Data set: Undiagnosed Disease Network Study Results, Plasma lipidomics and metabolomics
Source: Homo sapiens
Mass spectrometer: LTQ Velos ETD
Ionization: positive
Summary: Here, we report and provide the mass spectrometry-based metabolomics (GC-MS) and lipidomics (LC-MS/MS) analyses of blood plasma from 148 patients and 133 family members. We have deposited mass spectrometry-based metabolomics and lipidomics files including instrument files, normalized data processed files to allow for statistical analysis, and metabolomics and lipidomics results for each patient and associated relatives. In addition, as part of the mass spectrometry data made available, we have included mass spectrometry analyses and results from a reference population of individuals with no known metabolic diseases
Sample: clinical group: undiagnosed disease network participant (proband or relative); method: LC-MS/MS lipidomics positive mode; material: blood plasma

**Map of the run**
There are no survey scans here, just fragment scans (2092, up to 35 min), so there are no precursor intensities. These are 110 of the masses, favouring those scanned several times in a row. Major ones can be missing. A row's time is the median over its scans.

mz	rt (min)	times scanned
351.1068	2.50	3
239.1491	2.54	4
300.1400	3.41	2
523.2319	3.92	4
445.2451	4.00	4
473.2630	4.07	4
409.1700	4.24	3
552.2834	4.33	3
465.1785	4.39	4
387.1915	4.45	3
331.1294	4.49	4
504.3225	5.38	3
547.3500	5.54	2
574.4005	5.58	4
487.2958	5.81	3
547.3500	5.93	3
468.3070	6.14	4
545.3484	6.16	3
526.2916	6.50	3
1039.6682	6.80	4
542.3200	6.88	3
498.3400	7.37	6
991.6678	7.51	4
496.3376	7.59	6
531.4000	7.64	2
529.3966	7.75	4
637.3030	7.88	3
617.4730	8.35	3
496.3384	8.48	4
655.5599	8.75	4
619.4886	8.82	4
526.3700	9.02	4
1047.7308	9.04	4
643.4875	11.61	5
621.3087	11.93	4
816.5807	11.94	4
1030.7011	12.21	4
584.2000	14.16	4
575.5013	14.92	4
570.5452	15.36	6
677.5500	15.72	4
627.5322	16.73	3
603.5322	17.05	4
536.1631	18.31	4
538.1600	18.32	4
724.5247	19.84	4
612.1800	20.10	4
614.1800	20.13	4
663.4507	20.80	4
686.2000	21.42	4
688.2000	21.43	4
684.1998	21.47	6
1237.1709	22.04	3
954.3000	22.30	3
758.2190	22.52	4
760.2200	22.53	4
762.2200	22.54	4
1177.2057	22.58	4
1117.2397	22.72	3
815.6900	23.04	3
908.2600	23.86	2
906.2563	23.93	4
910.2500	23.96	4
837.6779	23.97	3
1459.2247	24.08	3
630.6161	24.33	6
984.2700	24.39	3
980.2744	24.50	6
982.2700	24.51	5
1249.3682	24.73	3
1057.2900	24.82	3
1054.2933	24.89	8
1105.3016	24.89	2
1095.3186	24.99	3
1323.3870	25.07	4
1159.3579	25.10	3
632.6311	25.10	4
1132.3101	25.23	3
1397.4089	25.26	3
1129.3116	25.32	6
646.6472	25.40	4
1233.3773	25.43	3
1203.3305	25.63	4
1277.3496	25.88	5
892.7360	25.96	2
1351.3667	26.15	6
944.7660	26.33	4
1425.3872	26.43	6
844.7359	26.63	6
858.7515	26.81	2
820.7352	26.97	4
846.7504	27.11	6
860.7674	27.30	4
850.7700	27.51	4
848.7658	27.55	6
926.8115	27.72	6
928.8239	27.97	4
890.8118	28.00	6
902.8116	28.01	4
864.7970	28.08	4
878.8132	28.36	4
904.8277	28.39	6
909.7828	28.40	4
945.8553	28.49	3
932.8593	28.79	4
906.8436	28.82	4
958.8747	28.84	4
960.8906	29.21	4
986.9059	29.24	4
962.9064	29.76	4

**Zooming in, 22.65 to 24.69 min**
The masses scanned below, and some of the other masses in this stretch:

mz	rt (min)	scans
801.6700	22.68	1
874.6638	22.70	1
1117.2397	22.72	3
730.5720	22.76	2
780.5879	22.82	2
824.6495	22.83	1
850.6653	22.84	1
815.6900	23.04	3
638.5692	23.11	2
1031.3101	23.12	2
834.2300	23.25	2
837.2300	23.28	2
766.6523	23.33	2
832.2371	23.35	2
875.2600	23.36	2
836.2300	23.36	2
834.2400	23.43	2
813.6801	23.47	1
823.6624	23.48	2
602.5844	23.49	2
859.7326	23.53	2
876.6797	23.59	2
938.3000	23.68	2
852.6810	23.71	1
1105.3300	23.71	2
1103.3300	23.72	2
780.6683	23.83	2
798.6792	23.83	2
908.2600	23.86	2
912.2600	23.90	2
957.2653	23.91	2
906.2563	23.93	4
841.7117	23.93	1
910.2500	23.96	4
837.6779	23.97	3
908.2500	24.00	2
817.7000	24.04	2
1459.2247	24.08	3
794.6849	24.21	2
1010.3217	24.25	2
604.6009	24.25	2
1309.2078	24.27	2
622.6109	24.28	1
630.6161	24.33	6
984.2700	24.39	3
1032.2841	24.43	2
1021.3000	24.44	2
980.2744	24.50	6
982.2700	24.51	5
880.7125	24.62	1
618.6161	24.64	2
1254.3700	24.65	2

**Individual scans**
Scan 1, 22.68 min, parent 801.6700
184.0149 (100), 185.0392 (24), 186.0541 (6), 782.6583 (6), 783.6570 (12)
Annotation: Ion formula probably C46H92N2O6P+. What was isolated is the M+2 isotope of that ion. Confidence 0.51.

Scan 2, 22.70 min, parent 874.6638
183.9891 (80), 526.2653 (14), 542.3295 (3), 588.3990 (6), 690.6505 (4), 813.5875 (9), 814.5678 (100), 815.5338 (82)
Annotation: Ion formula probably C52H93NO7P+. This scan alone may not settle the call. Much of the strong signal is not assigned to this ion.

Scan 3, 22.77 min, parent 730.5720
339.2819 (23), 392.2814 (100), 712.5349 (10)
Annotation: The ion is C41H81NO7P+. Confidence 0.97. Class: Glycerophospholipids.
Annotated peaks:
712.5349: C41H77O7P+•

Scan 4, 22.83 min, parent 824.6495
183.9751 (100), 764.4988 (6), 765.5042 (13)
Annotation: Ion formula probably C48H91NO7P+. This scan alone may not settle the call.

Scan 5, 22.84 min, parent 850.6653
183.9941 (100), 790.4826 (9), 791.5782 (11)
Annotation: Likely formula C50H92NO7P ([M+H]+, ion C50H93NO7P+). This scan alone may not settle the call. Confidence 0.74.

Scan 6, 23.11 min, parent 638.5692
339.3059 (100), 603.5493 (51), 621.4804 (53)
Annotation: Likely formula C39H72O5 ([M+NH4]+, ion C39H76NO5+). Much of the strong signal is not assigned to this ion.

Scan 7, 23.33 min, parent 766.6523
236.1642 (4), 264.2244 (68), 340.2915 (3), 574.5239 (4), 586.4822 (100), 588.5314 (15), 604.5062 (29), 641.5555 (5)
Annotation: Likely formula C46H89NO8 ([M+H-H2O]+, ion C46H88NO7+). This scan alone may not settle the call. Confidence 0.92.
Annotated peaks:
604.5062: C38H68O5+•

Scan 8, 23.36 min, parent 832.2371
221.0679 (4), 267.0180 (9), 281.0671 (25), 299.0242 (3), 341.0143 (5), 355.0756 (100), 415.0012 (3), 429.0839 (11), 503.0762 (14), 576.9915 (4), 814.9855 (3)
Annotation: Likely siloxane background ion. This scan alone may not settle the call. Confidence 0.93.

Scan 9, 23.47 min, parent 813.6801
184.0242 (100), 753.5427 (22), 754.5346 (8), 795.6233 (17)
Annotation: Ion formula probably C47H94N2O6P+. This scan alone may not settle the call.

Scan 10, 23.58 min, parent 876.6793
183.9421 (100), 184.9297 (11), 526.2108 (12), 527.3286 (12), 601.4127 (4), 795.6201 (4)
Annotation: Ion formula probably C52H95NO7P+. This scan alone may not settle the call. Much of the strong signal is not assigned to this ion.

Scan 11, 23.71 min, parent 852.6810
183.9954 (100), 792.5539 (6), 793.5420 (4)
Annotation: Tentatively the lipid PC O-42:4 (C50H94NO7P, [M+H]+). This scan alone may not settle the call. Confidence 0.69.

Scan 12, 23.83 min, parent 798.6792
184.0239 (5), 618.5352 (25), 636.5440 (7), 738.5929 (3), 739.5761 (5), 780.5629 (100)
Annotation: The ion is C47H92NO8+. This scan alone may not settle the call. Much of the strong signal is not assigned to this ion.

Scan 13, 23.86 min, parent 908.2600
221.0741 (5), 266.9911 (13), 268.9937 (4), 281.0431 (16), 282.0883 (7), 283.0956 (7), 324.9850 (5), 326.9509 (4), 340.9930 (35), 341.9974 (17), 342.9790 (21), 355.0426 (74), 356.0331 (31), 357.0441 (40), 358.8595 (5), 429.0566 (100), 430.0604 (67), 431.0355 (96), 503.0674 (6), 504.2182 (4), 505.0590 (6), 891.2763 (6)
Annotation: Likely siloxane background ion. This scan alone may not settle the call. Confidence 0.93.

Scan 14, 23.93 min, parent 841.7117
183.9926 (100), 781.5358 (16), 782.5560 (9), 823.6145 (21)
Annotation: Probably SM 44:2;O2, C49H97N2O6P, as [M+H]+. This scan alone may not settle the call. Confidence 0.71.
Annotated peaks:
183.9926: C7H5O4P+•

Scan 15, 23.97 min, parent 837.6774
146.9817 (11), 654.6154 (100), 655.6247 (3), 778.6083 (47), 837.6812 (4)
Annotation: Probably SM 42:1;O2, C47H95N2O6P, as [M+Na]+. Confidence 0.83.
Annotated peaks:
837.6812: C47H95N2NaO6P+ (precursor)
778.6083: C44H86NNaO6P+ (C3H9N lost)
146.9817: C2H5NaO4P+

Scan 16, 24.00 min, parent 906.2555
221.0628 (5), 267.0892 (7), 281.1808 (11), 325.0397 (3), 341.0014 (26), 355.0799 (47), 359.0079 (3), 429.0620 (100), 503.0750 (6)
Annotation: Likely siloxane background ion. This scan alone may not settle the call. Confidence 0.93.

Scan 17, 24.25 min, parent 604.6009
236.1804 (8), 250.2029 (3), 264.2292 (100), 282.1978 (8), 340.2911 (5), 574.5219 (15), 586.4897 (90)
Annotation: The ion is C40H78NO2+. This scan alone may not settle the call. Much of the strong signal is not assigned to this ion.

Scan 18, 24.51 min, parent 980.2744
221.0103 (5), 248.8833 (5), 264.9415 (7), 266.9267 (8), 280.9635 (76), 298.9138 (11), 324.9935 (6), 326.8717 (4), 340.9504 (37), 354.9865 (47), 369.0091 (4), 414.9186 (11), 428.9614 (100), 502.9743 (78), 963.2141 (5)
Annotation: Likely formula C45H51NO22 ([M+Na]+, ion C45H51NNaO22+). This scan alone may not settle the call. Confidence 0.87.

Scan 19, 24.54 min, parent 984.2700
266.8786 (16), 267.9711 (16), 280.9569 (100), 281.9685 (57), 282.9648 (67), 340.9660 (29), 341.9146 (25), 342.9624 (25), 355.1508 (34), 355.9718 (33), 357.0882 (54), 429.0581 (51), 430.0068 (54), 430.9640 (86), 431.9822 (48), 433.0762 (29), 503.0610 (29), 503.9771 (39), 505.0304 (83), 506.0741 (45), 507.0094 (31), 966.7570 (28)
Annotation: Likely siloxane background ion. This scan alone may not settle the call. Confidence 0.93.

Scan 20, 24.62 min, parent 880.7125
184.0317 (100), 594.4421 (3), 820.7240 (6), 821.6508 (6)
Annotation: Tentatively the lipid PC O-44:4 (C52H98NO7P, [M+H]+). This scan alone may not settle the call. Confidence 0.70.

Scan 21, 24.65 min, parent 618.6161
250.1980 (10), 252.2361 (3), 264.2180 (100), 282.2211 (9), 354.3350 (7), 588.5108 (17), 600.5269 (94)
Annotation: The ion is C41H80NO2+. This scan alone may not settle the call. Much of the strong signal is not assigned to this ion.

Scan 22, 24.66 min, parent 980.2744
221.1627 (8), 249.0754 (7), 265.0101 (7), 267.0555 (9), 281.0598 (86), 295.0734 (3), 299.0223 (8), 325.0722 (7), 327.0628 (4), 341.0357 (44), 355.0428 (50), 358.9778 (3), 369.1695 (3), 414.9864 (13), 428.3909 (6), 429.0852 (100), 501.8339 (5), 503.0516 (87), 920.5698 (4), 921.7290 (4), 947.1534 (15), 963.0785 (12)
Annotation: Likely siloxane background ion. This scan alone may not settle the call. Confidence 0.93.

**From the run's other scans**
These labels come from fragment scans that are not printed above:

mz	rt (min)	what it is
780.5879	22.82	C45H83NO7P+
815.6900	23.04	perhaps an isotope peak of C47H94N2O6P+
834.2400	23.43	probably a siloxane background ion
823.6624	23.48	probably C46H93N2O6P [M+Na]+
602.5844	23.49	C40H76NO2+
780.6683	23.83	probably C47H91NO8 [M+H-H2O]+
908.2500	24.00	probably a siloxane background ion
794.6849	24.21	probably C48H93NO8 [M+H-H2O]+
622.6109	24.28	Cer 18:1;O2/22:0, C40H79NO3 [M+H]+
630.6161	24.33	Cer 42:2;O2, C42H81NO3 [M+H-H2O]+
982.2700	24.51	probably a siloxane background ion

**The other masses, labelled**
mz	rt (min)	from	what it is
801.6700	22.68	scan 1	perhaps an isotope peak of C46H92N2O6P+
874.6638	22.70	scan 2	tentatively C52H93NO7P+ (the spectrum may be mixed)
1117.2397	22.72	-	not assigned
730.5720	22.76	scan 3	C41H81NO7P+
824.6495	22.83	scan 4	tentatively C48H91NO7P+
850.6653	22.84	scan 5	probably C50H92NO7P [M+H]+
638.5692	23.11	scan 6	probably C39H72O5 [M+NH4]+ (the spectrum may be mixed)
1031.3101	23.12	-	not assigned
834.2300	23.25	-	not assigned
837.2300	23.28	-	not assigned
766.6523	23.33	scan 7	probably C46H89NO8 [M+H-H2O]+
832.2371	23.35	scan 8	probably a siloxane background ion
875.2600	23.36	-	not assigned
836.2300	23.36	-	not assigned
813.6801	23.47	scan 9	tentatively C47H94N2O6P+
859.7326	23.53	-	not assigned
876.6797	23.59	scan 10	tentatively C52H95NO7P+ (the spectrum may be mixed)
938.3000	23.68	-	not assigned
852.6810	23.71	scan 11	tentatively PC O-42:4, C50H94NO7P [M+H]+
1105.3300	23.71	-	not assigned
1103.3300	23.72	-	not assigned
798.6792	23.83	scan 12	probably C47H92NO8+ (the spectrum may be mixed)
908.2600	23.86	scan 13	probably a siloxane background ion
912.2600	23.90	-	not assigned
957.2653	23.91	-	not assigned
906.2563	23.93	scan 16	probably a siloxane background ion
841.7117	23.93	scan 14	likely SM 44:2;O2, C49H97N2O6P [M+H]+
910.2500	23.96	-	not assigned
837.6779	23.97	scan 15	likely SM 42:1;O2, C47H95N2O6P [M+Na]+
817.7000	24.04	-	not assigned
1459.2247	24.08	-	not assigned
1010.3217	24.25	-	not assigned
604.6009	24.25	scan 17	probably C40H78NO2+ (the spectrum may be mixed)
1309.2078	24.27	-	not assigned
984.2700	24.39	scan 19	probably a siloxane background ion
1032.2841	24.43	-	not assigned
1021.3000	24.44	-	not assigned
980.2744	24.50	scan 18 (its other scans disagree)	probably C45H51NO22 [M+Na]+
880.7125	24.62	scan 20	tentatively PC O-44:4, C52H98NO7P [M+H]+
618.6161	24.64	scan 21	probably C41H80NO2+ (the spectrum may be mixed)
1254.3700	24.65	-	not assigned